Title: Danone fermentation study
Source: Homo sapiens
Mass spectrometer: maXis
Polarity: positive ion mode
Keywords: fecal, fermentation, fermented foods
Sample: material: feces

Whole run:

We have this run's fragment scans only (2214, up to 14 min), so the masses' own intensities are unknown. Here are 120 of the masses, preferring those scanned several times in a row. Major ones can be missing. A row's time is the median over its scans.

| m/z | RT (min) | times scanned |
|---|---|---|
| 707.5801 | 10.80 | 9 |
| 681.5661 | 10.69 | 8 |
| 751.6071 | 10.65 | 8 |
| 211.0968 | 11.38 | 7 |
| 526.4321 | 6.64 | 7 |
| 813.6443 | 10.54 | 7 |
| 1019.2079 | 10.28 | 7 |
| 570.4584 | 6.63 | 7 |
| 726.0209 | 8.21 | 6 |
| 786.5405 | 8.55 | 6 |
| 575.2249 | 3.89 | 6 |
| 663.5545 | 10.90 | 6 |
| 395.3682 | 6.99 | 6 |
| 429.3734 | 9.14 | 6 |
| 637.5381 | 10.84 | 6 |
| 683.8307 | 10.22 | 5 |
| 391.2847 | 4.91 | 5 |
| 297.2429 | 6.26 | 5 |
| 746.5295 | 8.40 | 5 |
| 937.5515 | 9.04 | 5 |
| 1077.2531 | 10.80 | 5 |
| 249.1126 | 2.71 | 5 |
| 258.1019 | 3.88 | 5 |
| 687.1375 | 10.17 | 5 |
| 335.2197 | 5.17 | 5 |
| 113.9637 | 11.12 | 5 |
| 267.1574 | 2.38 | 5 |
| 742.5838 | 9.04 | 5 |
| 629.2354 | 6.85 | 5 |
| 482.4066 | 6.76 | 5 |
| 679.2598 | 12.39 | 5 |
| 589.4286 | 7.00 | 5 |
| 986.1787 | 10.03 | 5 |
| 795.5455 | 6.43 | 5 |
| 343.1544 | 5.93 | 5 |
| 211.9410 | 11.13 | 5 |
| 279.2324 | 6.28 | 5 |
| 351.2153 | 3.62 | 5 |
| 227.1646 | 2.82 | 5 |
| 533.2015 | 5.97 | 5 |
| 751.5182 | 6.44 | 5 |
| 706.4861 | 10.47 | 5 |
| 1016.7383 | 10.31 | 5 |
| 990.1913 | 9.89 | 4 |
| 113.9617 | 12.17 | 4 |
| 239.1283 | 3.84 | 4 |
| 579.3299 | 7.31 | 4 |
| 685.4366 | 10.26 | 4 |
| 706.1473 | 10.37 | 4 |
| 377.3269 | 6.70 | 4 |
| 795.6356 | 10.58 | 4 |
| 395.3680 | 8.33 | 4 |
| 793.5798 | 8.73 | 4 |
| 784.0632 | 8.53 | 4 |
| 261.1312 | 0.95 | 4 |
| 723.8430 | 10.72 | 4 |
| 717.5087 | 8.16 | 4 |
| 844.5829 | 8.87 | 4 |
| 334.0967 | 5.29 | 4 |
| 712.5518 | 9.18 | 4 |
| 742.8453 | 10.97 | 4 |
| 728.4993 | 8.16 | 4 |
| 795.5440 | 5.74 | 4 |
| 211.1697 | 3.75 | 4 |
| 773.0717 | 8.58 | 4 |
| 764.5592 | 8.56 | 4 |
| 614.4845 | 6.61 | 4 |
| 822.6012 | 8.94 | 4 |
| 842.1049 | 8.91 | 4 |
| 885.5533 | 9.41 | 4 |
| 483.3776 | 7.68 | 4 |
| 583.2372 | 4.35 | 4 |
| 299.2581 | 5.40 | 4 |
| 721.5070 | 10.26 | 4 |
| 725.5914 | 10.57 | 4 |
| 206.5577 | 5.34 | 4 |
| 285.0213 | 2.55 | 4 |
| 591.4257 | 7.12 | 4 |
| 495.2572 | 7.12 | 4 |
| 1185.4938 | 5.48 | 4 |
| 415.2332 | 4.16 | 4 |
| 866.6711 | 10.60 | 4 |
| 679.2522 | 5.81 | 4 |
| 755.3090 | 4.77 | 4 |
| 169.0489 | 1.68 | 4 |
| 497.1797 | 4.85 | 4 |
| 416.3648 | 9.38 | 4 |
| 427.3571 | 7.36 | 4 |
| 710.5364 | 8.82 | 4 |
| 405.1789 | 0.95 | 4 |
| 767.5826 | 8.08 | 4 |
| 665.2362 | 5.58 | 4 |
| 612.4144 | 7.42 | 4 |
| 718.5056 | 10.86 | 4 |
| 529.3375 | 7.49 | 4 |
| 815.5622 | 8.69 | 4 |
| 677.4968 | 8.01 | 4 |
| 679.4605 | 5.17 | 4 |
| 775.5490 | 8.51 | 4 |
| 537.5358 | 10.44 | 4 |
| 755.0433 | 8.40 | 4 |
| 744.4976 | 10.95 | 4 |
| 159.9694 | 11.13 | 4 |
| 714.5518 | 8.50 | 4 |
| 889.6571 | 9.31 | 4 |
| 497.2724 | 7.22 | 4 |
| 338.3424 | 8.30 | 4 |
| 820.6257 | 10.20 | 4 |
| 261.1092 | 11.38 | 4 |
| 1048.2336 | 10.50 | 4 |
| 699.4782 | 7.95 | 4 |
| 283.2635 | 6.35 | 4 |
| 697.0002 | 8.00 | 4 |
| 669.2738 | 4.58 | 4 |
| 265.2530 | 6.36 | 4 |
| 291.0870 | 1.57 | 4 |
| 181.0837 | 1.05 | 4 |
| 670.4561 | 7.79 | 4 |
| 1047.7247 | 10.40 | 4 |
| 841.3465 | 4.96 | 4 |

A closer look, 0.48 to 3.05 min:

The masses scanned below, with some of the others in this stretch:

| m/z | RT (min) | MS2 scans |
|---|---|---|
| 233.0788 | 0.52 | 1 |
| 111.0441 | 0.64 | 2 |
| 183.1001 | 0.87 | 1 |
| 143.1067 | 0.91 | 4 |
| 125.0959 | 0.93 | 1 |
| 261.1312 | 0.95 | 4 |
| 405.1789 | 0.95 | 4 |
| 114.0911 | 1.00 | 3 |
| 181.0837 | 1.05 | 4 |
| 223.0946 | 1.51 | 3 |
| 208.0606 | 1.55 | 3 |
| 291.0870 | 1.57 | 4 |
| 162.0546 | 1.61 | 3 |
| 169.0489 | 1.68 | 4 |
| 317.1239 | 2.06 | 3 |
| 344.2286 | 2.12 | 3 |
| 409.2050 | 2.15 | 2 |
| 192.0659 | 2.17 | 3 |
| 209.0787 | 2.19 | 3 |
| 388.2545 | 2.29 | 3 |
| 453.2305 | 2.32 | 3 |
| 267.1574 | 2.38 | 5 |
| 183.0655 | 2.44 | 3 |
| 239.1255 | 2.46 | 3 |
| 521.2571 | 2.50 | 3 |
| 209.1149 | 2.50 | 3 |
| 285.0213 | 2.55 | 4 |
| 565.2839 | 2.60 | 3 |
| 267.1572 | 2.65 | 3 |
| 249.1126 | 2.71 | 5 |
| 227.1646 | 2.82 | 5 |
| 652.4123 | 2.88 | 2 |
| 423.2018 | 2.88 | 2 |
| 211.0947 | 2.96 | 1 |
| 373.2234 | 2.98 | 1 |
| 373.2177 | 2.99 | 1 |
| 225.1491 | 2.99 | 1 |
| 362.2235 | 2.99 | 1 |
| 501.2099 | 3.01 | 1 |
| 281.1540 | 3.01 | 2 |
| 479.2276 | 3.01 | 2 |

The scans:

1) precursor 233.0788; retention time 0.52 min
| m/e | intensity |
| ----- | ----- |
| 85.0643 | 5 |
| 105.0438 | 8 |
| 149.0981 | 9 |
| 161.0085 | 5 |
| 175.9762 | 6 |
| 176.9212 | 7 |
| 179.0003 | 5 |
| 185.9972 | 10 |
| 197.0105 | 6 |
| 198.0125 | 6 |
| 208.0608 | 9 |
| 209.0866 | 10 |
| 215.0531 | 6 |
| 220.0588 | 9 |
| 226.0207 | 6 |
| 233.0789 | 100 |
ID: Ion formula probably C11H14NaO4+. This scan alone may not settle the call.

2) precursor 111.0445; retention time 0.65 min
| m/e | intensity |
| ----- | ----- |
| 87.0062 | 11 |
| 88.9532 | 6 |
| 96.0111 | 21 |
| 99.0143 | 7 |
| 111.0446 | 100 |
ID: Ion formula probably C6H7O2+. This scan alone may not settle the call.

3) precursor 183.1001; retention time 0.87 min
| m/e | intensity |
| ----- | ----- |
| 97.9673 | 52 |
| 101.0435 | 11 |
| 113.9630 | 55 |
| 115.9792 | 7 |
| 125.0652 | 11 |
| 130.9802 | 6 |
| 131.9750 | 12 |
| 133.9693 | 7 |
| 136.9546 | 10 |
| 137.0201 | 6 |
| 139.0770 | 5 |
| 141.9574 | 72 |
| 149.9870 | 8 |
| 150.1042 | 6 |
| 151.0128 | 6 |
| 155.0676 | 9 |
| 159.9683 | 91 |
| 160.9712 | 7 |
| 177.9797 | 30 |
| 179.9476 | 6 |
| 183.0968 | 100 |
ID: Reads as inorganic or metal-containing ion.

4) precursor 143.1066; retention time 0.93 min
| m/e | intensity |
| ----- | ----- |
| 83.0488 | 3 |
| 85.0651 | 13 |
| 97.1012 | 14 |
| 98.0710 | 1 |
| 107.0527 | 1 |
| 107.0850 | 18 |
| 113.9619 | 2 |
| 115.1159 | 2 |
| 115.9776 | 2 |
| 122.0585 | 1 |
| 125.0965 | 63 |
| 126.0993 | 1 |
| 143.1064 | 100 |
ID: Likely formula C8H14O2 ([M+H]+, ion C8H15O2+).
Assigned peaks: 85.0651: C5H9O+ loss of C3H6O; 97.1012: C7H13+ loss of CH2O2; 107.0850: C8H11+ loss of 2 H2O; 125.0965: C8H13O+ loss of H2O; 143.1064: C8H15O2+ (precursor)

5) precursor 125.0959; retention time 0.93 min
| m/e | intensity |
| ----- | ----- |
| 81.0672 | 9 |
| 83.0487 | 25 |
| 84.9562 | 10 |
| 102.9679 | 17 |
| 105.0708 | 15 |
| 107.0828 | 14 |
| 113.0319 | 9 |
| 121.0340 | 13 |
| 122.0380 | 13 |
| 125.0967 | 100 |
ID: Likely formula C8H12O ([M+H]+, ion C8H13O+).

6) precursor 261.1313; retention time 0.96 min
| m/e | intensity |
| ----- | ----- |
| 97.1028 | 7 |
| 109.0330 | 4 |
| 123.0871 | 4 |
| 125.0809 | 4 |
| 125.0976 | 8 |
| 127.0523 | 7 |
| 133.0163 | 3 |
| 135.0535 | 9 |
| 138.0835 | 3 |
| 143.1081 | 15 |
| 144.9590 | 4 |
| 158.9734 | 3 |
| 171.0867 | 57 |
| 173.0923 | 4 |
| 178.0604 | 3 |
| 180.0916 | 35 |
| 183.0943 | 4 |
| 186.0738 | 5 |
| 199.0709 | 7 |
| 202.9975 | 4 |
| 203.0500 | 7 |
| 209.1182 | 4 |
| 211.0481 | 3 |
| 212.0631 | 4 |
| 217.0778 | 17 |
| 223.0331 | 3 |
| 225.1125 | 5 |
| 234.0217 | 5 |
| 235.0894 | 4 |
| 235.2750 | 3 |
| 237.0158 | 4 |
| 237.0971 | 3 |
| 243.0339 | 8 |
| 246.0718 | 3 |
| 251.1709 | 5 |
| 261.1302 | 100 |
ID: Ion formula probably C10H22NaO6+. This ion alone may not settle the call.

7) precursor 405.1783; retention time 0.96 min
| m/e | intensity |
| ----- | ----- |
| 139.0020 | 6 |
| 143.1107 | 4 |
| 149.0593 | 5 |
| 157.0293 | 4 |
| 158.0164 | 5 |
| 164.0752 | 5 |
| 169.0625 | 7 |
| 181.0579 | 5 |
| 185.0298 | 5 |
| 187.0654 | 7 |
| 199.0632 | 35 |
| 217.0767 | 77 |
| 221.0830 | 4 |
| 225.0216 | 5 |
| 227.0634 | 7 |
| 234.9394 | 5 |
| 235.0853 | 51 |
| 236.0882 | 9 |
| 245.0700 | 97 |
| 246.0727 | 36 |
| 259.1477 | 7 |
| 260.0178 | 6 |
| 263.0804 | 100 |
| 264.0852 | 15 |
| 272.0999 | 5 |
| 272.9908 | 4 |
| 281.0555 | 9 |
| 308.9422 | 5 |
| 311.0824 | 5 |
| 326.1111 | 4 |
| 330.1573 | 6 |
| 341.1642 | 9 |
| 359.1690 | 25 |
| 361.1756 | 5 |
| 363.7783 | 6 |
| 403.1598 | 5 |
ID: Ion formula probably C22H26N2NaO4+. This scan alone may not settle the call.

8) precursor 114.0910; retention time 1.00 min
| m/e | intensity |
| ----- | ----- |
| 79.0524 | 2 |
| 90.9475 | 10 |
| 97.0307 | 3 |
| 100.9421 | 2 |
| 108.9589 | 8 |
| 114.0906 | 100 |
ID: Composition C6H12NO+; not identified further. This scan alone may not settle the call.

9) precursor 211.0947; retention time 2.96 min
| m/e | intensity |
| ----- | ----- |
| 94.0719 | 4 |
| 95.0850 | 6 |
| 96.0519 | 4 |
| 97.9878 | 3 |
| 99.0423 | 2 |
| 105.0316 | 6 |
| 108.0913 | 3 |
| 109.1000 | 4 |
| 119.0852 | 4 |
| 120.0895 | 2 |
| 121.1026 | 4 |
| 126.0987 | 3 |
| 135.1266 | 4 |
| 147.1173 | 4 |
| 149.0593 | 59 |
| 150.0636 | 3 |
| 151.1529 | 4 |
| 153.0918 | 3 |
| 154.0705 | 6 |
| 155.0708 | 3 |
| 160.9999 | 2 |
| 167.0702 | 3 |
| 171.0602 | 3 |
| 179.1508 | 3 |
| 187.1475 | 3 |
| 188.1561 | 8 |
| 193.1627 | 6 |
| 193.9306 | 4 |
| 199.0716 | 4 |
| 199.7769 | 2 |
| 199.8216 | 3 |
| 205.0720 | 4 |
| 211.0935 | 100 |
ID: Ion formula probably C9H16NaO4+. This scan alone may not settle the call.

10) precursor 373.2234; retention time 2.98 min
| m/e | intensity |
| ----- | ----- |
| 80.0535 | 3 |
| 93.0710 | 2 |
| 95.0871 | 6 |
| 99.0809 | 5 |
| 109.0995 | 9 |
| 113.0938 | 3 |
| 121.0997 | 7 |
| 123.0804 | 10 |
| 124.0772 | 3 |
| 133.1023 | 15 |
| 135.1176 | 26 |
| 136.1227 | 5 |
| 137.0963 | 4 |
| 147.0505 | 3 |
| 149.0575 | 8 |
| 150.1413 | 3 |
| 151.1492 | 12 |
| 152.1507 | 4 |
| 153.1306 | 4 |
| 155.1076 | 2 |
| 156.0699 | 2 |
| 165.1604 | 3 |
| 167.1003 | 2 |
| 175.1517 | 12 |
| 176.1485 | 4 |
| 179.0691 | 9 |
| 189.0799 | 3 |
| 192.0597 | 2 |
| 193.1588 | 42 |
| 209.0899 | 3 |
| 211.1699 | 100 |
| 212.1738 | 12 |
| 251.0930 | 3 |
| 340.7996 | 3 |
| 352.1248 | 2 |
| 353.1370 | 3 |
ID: Ion formula probably C19H33O7+. This scan alone may not settle the call.
Assigned peaks: 99.0809: C6H11O+; 123.0804: C8H11O+; 133.1023: C10H13+; 135.1176: C10H15+; 151.1492: C11H19+; 193.1588: C13H21O+; 211.1699: C13H23O2+

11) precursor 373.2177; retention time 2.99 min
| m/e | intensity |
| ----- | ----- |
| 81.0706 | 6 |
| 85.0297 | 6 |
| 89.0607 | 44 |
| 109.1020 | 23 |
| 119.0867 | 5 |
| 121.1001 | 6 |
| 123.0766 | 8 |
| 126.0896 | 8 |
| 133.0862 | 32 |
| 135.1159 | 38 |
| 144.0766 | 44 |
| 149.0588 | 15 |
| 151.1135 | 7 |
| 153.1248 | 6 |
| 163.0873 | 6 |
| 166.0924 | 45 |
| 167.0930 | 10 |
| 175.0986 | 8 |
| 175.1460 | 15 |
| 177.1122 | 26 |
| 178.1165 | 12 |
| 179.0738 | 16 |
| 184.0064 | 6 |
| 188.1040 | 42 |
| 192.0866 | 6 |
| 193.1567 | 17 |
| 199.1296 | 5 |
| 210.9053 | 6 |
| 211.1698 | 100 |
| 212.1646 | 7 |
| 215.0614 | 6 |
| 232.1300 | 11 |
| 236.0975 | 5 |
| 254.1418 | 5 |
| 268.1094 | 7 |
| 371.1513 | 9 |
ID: By mass alone: 144.0766 C5H10N3O2+, 133.0862 C6H13O3+.

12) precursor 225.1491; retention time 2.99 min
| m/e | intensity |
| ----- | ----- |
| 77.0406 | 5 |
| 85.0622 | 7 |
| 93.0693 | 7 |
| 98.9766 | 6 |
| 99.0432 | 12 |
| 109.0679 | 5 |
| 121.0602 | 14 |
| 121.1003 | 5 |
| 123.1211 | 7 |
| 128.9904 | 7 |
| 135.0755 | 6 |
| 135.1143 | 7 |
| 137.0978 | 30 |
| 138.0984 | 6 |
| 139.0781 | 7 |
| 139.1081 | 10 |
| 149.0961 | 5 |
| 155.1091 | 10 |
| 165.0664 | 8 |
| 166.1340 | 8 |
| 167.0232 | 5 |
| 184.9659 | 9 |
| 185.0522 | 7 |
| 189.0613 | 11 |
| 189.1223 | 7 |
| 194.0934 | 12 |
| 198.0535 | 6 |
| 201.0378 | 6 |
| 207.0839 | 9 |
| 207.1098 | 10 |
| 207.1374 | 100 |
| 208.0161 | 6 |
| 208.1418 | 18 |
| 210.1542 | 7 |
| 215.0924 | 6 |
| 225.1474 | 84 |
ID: Ion formula probably C13H21O3+.
Assigned peaks: 93.0693: C7H9+; 99.0432: C5H7O2+; 149.0961: C10H13O+ loss of C3H8O2; 207.1374: C13H19O2+ loss of H2O; 225.1474: C13H21O3+ (precursor)

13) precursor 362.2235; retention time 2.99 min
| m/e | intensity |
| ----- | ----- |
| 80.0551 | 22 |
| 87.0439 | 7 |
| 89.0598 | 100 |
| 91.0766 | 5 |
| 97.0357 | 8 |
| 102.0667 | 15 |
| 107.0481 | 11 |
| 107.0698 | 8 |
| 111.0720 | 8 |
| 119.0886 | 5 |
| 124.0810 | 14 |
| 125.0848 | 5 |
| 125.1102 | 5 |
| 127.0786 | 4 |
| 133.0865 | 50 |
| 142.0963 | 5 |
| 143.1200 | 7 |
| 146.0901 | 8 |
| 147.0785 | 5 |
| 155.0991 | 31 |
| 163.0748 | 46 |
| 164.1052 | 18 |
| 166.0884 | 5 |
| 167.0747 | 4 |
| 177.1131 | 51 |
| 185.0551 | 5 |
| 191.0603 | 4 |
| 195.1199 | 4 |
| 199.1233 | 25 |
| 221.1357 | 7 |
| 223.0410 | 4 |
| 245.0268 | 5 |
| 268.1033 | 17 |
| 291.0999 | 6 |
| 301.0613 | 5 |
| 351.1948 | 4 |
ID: By mass alone: 133.0865 C6H13O3+, 107.0698 C4H11O3+, 102.0667 C3H8N3O+, 89.0598 C4H9O2+, 87.0439 C4H7O2+.

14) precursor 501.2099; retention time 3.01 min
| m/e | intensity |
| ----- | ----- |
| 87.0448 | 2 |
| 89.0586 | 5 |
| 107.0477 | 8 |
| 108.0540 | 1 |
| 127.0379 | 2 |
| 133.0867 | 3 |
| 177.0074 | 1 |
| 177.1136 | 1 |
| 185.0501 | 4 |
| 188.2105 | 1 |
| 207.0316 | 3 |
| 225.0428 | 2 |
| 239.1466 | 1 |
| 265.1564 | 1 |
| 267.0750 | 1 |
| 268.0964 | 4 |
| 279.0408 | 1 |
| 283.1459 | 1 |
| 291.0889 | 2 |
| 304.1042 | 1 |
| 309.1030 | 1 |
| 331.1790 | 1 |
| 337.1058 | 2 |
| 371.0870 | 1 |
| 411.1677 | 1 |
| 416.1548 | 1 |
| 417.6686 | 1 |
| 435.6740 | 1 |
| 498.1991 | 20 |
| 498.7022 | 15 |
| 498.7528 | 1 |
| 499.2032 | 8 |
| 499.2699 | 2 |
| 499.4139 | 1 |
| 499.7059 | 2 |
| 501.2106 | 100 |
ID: Ion formula probably C25H34NaO9+. This scan alone may not settle the call.

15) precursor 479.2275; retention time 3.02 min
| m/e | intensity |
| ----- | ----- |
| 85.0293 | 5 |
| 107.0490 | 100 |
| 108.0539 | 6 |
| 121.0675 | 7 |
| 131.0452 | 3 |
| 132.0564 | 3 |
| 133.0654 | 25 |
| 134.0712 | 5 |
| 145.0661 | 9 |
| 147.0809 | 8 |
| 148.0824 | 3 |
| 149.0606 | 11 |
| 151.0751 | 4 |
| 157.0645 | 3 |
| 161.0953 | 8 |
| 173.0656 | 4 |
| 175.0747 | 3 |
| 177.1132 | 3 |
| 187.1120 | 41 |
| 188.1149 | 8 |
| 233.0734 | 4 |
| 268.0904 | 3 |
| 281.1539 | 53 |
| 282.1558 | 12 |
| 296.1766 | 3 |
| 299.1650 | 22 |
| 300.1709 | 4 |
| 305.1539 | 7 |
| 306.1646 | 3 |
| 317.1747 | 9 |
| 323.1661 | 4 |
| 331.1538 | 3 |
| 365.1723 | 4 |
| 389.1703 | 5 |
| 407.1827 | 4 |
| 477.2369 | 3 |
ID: [M+H]+ of C25H34O9; a weak lead is OCC1OC(OC(CCc2ccc(O)cc2)CC(O)CCc2ccc(O)cc2)C(O)C(O)C1O or something close to it.
Ranked candidates for C25H34O9 [M+H]+: 0.32 OCC1OC(OC(CCc2ccc(O)cc2)CC(O)CCc2ccc(O)cc2)C(O)C(O)C1O; 0.04 OCC1OC(OC(CCc2ccc(O)cc2)C(O)CCCc2ccc(O)cc2)C(O)C(O)C1O; 0.64 other
Assigned peaks: 85.0293: C4H5O2+; 107.0490: C7H7O+; 133.0654: C9H9O+; 147.0809: C10H11O+; 149.0606: C9H9O2+; 161.0953: C11H13O+; 187.1120: C13H15O+; 281.1539: C19H21O2+; 299.1650: C19H23O3+; 317.1747: C19H25O4+

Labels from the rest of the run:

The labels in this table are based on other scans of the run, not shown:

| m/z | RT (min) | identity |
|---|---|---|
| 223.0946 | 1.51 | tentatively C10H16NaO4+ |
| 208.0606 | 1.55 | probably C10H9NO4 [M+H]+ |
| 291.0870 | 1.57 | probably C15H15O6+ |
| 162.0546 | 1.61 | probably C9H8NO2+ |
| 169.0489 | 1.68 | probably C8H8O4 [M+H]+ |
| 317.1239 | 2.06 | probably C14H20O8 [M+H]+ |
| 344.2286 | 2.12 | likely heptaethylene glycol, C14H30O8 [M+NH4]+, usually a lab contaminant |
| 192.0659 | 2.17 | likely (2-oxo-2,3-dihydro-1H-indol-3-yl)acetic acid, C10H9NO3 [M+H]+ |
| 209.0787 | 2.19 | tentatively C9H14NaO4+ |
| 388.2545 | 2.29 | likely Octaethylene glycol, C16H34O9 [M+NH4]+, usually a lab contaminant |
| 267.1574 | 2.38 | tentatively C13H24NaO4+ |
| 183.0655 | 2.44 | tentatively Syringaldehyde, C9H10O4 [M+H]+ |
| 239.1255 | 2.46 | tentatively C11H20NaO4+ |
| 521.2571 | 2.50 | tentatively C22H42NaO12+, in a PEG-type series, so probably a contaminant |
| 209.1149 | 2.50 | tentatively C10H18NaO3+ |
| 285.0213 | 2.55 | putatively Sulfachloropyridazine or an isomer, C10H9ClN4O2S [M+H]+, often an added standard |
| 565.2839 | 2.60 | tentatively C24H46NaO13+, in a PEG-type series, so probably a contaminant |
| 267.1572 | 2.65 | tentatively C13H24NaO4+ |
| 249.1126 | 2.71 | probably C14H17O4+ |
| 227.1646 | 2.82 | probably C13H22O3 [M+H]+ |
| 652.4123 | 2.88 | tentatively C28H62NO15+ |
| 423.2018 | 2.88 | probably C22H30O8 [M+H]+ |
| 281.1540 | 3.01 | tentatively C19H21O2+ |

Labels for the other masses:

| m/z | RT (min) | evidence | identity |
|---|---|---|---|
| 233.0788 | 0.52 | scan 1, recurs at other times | tentatively C11H14NaO4+ (perhaps background, or a peak's tail) |
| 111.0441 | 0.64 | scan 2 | tentatively C6H7O2+ |
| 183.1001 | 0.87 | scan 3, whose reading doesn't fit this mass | no label |
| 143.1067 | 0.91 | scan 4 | probably C8H14O2 [M+H]+ |
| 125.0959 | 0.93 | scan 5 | probably C8H12O [M+H]+ |
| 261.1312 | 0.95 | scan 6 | tentatively C10H22NaO6+ |
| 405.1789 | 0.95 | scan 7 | tentatively C22H26N2NaO4+ |
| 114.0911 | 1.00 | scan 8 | probably C6H12NO+ |
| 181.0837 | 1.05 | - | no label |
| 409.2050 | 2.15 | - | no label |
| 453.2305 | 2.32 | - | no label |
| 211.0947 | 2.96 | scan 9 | tentatively C9H16NaO4+ |
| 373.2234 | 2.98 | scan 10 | tentatively C19H33O7+ |
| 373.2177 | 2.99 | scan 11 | no label |
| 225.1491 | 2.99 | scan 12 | tentatively C13H21O3+ |
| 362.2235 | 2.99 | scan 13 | no label |
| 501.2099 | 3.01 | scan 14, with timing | probably [M+Na]+ of the molecule that gives 479.2276 (C25H34O9) |
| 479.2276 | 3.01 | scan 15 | tentatively OCC1OC(OC(CCc2ccc(O)cc2)CC(O)CCc2ccc(O)cc2)C(O)C(O)C1O or an isomer, C25H34O9 [M+H]+ |

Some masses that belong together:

- At 3.01 min, 2 masses probably come from one molecule, tentatively OCC1OC(OC(CCc2ccc(O)cc2)CC(O)CCc2ccc(O)cc2)C(O)C(O)C1O or an isomer (C25H34O9): 479.2276 [M+H]+ and 501.2099 [M+Na]+.